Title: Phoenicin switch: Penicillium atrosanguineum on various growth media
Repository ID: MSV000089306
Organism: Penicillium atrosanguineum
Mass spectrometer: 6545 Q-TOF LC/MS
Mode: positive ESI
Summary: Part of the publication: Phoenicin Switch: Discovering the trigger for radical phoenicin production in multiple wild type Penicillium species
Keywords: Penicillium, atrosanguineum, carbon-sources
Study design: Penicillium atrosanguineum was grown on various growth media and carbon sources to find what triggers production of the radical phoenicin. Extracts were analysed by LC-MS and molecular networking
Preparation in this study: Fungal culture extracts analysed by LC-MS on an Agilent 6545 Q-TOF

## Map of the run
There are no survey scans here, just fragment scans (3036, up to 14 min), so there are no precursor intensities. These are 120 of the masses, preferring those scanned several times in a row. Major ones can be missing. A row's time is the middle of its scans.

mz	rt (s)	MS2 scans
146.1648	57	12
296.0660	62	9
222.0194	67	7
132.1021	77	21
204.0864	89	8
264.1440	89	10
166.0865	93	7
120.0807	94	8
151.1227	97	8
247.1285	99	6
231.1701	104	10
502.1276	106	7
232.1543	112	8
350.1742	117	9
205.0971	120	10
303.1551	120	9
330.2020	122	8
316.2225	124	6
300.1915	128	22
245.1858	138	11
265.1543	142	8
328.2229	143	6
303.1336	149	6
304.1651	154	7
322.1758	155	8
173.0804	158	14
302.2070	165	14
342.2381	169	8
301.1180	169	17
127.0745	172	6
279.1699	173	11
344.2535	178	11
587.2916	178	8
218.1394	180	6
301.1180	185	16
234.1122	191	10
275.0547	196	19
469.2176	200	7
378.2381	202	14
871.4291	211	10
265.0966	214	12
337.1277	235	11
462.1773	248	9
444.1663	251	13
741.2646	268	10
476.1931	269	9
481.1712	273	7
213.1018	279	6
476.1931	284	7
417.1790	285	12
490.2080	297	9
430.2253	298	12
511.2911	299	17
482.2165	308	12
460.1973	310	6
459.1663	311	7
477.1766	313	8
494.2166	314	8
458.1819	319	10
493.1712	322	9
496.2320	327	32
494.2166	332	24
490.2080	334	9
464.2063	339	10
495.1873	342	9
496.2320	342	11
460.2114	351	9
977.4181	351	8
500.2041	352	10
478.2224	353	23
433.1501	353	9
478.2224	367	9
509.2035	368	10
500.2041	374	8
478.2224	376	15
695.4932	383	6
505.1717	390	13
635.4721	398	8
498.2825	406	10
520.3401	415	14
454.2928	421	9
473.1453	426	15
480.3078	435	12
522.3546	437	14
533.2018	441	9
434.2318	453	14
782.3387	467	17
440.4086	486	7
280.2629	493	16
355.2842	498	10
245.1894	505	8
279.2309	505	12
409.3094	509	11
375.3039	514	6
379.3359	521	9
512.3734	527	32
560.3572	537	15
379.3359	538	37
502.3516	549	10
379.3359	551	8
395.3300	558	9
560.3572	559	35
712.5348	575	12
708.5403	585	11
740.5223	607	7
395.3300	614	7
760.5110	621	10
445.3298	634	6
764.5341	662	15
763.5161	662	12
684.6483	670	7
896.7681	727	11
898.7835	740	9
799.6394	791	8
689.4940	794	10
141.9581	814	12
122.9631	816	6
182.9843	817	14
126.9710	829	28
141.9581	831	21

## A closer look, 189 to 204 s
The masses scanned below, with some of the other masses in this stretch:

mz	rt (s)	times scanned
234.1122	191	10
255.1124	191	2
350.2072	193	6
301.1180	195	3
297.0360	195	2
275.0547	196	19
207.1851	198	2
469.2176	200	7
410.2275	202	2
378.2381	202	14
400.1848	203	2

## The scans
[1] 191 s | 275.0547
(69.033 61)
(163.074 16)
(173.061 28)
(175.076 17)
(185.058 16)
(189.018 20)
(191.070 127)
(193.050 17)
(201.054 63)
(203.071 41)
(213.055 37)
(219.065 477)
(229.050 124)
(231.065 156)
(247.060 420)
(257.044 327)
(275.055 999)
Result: Likely formula C14H10O6 ([M+H]+, ion C14H11O6+).
Candidates for C14H10O6 [M+H]+, with the chance of each: 3,4,8,9-tetrahydroxy-1-methylbenzo[c]chromen-6-one, Cc1cc(O)c(O)c2oc(=O)c3cc(O)c(O)cc3c12 (6%); 3,4,9,10-tetrahydroxy-8-methylbenzo[c]chromen-6-one, Cc1cc2c(=O)oc3c(O)c(O)ccc3c2c(O)c1O (4%); 1,2,3-trihydroxy-6-methoxyxanthen-9-one, COc1ccc2c(=O)c3c(O)c(O)c(O)cc3oc2c1 (4%); none of these (86%)
Peak assignments: 69.033 C4H5O+; 191.070 C11H11O3+ loss of C3O3; 201.054 C12H9O3+ loss of C2H2O3; 203.071 C12H11O3+ loss of C2O3; 213.055 C13H9O3+ loss of CH2O3; 219.065 C12H11O4+ loss of C2O2; 229.050 C13H9O4+ loss of CH2O2; 231.065 C13H11O4+ loss of CO2; 247.060 C13H11O5+ loss of CO; 257.044 C14H9O5+ loss of H2O; 275.055 C14H11O6+ (precursor)

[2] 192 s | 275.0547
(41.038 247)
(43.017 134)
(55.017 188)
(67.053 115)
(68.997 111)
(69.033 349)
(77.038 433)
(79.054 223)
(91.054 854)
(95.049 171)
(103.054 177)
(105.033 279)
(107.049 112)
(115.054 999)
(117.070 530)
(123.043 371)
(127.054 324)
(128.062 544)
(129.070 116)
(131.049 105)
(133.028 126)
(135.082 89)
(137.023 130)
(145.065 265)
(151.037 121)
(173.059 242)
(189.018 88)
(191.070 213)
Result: Ion formula probably C14H11O6+.
Peak assignments: 41.038 C3H5+; 43.017 C2H3O+; 55.017 C3H3O+; 68.997 C3HO2+; 69.033 C4H5O+; 77.038 C6H5+; 79.054 C6H7+; 91.054 C7H7+; 95.049 C6H7O+; 103.054 C8H7+; 105.033 C7H5O+; 107.049 C7H7O+; 115.054 C9H7+; 123.043 C7H7O2+; 127.054 C10H7+; 128.062 C10H8+•; 129.070 C10H9+; 131.049 C9H7O+; 133.028 C8H5O2+; 137.023 C7H5O3+; 145.065 C10H9O+; 173.059 C11H9O2+; 191.070 C11H11O3+ loss of C3O3

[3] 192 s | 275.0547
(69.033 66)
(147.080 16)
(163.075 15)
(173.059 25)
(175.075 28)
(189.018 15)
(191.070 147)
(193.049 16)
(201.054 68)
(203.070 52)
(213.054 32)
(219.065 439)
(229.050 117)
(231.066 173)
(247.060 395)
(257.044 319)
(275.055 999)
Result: Likely formula C14H10O6 ([M+H]+, ion C14H11O6+).
Candidates for C14H10O6 [M+H]+, with the chance of each: 3,4,8,9-tetrahydroxy-1-methylbenzo[c]chromen-6-one, Cc1cc(O)c(O)c2oc(=O)c3cc(O)c(O)cc3c12 (6%); 3,4,9,10-tetrahydroxy-8-methylbenzo[c]chromen-6-one, Cc1cc2c(=O)oc3c(O)c(O)ccc3c2c(O)c1O (4%); 1,2,3-trihydroxy-6-methoxyxanthen-9-one, COc1ccc2c(=O)c3c(O)c(O)c(O)cc3oc2c1 (4%); none of these (86%)
Peak assignments: 69.033 C4H5O+; 173.059 C11H9O2+; 175.075 C11H11O2+ loss of C3O4; 191.070 C11H11O3+ loss of C3O3; 201.054 C12H9O3+ loss of C2H2O3; 203.070 C12H11O3+ loss of C2O3; 213.054 C13H9O3+ loss of CH2O3; 219.065 C12H11O4+ loss of C2O2; 229.050 C13H9O4+ loss of CH2O2; 231.066 C13H11O4+ loss of CO2; 247.060 C13H11O5+ loss of CO; 257.044 C14H9O5+ loss of H2O; 275.055 C14H11O6+ (precursor)

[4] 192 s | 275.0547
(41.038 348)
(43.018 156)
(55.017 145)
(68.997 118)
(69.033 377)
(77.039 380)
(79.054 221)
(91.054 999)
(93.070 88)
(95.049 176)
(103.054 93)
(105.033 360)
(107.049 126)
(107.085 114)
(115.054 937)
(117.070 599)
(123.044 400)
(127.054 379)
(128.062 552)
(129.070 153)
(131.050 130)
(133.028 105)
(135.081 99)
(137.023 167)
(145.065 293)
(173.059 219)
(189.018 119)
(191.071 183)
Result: Ion formula probably C14H11O6+.
Peak assignments: 41.038 C3H5+; 43.018 C2H3O+; 55.017 C3H3O+; 68.997 C3HO2+; 69.033 C4H5O+; 77.039 C6H5+; 79.054 C6H7+; 91.054 C7H7+; 95.049 C6H7O+; 103.054 C8H7+; 105.033 C7H5O+; 107.049 C7H7O+; 115.054 C9H7+; 123.044 C7H7O2+; 127.054 C10H7+; 128.062 C10H8+•; 129.070 C10H9+; 131.050 C9H7O+; 133.028 C8H5O2+; 137.023 C7H5O3+; 145.065 C10H9O+; 173.059 C11H9O2+; 191.071 C11H11O3+ loss of C3O3

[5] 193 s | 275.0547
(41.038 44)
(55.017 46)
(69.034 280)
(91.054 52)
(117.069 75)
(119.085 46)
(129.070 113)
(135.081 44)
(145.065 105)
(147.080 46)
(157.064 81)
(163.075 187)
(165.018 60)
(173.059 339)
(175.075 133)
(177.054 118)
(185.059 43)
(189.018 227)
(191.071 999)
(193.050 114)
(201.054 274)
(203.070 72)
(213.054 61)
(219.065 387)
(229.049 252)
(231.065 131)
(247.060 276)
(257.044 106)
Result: Reads as metal adduct ion.

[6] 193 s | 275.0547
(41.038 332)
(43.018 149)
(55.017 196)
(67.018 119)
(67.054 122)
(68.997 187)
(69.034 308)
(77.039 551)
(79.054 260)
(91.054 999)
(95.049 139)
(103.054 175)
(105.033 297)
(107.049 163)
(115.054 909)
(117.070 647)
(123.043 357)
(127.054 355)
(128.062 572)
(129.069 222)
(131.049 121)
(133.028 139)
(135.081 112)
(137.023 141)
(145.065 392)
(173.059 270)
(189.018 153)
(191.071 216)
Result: Ion formula probably C14H11O6+.
Peak assignments: 41.038 C3H5+; 43.018 C2H3O+; 55.017 C3H3O+; 67.018 C4H3O+; 68.997 C3HO2+; 69.034 C4H5O+; 77.039 C6H5+; 79.054 C6H7+; 91.054 C7H7+; 95.049 C6H7O+; 103.054 C8H7+; 105.033 C7H5O+; 107.049 C7H7O+; 115.054 C9H7+; 123.043 C7H7O2+; 127.054 C10H7+; 128.062 C10H8+•; 129.069 C10H9+; 131.049 C9H7O+; 133.028 C8H5O2+; 137.023 C7H5O3+; 145.065 C10H9O+; 173.059 C11H9O2+; 191.071 C11H11O3+ loss of C3O3

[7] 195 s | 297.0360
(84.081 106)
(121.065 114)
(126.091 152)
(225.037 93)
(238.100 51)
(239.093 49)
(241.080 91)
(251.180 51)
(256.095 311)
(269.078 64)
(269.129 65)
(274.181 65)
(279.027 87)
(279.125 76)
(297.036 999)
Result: Appears at about the same time as scan 1, and the two masses fit one molecule, C14H10O6, as [M+H]+ there and [M+Na]+ here. From this scan alone: Low-mass fragments fit 84.081 C5H10N+. Often a marker: 84.081 (lysine or pipecolate immonium); isomers are possible.

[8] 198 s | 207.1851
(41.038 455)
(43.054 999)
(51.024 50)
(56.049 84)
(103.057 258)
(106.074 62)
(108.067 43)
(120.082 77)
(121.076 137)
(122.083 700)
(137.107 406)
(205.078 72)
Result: Ion formula probably C13H23N2+.
Peak assignments: 41.038 C3H5+; 43.054 C3H7+; 51.024 C4H3+; 56.049 C3H6N+; 121.076 C7H9N2+ loss of C6H14; 122.083 C7H10N2+•; 137.107 C8H13N2+ loss of C5H10

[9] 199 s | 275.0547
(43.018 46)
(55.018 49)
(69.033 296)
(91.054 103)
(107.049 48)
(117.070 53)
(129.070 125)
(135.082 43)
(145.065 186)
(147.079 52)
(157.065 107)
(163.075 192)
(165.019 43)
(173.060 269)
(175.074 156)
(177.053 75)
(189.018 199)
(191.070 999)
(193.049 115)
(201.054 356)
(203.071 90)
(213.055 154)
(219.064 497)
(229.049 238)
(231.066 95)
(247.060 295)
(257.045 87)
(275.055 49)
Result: Reads as metal adduct ion.

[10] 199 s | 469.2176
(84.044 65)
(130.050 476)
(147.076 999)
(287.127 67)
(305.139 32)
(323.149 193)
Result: Likely formula C22H32N2O9 ([M+H]+, ion C22H33N2O9+).
Peak assignments: 84.044 C4H6NO+; 130.050 C5H8NO3+; 147.076 C5H11N2O3+; 287.127 C17H19O4+; 323.149 C17H23O6+

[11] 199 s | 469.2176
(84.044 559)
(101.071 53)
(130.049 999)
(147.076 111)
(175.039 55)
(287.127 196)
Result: Likely formula C22H32N2O9 ([M+H]+, ion C22H33N2O9+).
Peak assignments: 84.044 C4H6NO+; 101.071 C4H9N2O+; 130.049 C5H8NO3+; 147.076 C5H11N2O3+; 175.039 C10H7O3+; 287.127 C17H19O4+

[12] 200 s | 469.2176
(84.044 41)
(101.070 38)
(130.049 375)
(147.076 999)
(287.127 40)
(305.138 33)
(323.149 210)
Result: Likely formula C22H32N2O9 ([M+H]+, ion C22H33N2O9+). Likely class: Carboxylic acids and derivatives.
Peak assignments: 84.044 C4H6NO+; 130.049 C5H8NO3+; 147.076 C5H11N2O3+; 287.127 C17H19O4+; 323.149 C17H23O6+

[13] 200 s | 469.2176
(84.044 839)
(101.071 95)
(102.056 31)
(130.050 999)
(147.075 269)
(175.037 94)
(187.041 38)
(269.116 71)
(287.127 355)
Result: Likely formula C22H32N2O9 ([M+H]+, ion C22H33N2O9+).
Peak assignments: 84.044 C4H6NO+; 101.071 C4H9N2O+; 130.050 C5H8NO3+; 147.075 C5H11N2O3+; 287.127 C17H19O4+

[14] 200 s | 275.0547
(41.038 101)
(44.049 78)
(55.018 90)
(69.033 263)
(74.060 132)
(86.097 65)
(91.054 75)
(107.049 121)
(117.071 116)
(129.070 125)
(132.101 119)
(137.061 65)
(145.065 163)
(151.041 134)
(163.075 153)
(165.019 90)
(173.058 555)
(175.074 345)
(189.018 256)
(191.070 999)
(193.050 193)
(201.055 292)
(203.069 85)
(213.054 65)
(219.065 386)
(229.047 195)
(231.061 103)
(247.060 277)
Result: Reads as metal adduct ion.

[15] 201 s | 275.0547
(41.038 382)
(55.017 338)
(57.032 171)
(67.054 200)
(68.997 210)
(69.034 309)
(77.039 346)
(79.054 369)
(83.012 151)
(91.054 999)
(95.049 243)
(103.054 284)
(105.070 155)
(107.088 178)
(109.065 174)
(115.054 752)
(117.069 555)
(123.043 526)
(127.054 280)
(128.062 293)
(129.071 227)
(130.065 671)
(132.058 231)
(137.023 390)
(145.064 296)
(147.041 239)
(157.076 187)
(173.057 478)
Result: Ion formula probably C14H11O6+.
Peak assignments: 41.038 C3H5+; 55.017 C3H3O+; 68.997 C3HO2+; 69.034 C4H5O+; 77.039 C6H5+; 79.054 C6H7+; 91.054 C7H7+; 95.049 C6H7O+; 103.054 C8H7+; 115.054 C9H7+; 123.043 C7H7O2+; 127.054 C10H7+; 128.062 C10H8+•; 137.023 C7H5O3+

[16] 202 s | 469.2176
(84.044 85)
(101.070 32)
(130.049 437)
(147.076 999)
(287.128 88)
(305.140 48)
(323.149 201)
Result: Likely formula C22H32N2O9 ([M+H]+, ion C22H33N2O9+).
Peak assignments: 84.044 C4H6NO+; 130.049 C5H8NO3+; 147.076 C5H11N2O3+; 287.128 C17H19O4+; 323.149 C17H23O6+

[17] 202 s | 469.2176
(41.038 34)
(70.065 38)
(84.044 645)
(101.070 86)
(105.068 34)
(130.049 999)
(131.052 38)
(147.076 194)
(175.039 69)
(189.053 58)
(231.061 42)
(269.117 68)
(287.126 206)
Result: Likely formula C22H32N2O9 ([M+H]+, ion C22H33N2O9+).
Peak assignments: 84.044 C4H6NO+; 101.070 C4H9N2O+; 130.049 C5H8NO3+; 147.076 C5H11N2O3+; 175.039 C10H7O3+; 231.061 C8H11N2O6+; 287.126 C17H19O4+

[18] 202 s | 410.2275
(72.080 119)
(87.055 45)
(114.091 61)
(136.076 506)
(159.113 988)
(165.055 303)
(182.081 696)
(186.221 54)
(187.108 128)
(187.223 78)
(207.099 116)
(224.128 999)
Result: Likely formula C20H31N3O6 ([M+H]+, ion C20H32N3O6+). A better scan would help confirm this.
Peak assignments: 72.080 C4H10N+; 87.055 C3H7N2O+; 114.091 C6H12NO+; 136.076 C8H10NO+; 159.113 C7H15N2O2+; 165.055 C9H9O3+; 182.081 C9H12NO3+; 186.221 C12H28N+; 187.108 C8H15N2O3+; 207.099 C10H13N3O2+•; 224.128 C12H18NO3+

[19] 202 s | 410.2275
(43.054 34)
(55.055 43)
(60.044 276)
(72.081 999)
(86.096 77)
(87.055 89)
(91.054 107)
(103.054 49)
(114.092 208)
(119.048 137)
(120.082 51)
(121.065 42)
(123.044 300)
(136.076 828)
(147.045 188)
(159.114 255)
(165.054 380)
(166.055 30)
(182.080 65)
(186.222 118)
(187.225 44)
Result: Likely formula C20H31N3O6 ([M+H]+, ion C20H32N3O6+).
Peak assignments: 60.044 C2H6NO+; 72.081 C4H10N+; 86.096 C5H12N+; 87.055 C3H7N2O+; 91.054 C7H7+; 103.054 C8H7+; 114.092 C6H12NO+; 119.048 C8H7O+; 121.065 C8H9O+; 123.044 C7H7O2+; 136.076 C8H10NO+; 147.045 C9H7O2+; 165.054 C9H9O3+; 182.080 C9H12NO3+; 186.222 C12H28N+

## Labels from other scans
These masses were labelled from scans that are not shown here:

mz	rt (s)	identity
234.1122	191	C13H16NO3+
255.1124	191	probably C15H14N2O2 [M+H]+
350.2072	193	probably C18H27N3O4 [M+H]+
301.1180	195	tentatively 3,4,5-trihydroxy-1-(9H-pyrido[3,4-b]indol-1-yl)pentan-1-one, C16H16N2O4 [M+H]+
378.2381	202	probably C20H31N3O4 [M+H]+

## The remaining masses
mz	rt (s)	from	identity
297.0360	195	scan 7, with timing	probably [M+Na]+ of the molecule that gives 275.0547 (C14H10O6)
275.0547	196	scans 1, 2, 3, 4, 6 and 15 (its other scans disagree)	probably C14H10O6 [M+H]+
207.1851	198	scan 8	tentatively C13H23N2+
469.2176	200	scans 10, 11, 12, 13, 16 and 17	probably C22H32N2O9 [M+H]+
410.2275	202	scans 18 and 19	probably C20H31N3O6 [M+H]+
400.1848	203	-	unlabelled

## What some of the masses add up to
- At 196 s, 2 masses probably come from one molecule, C14H10O6: 275.0547 [M+H]+ and 297.0360 [M+Na]+.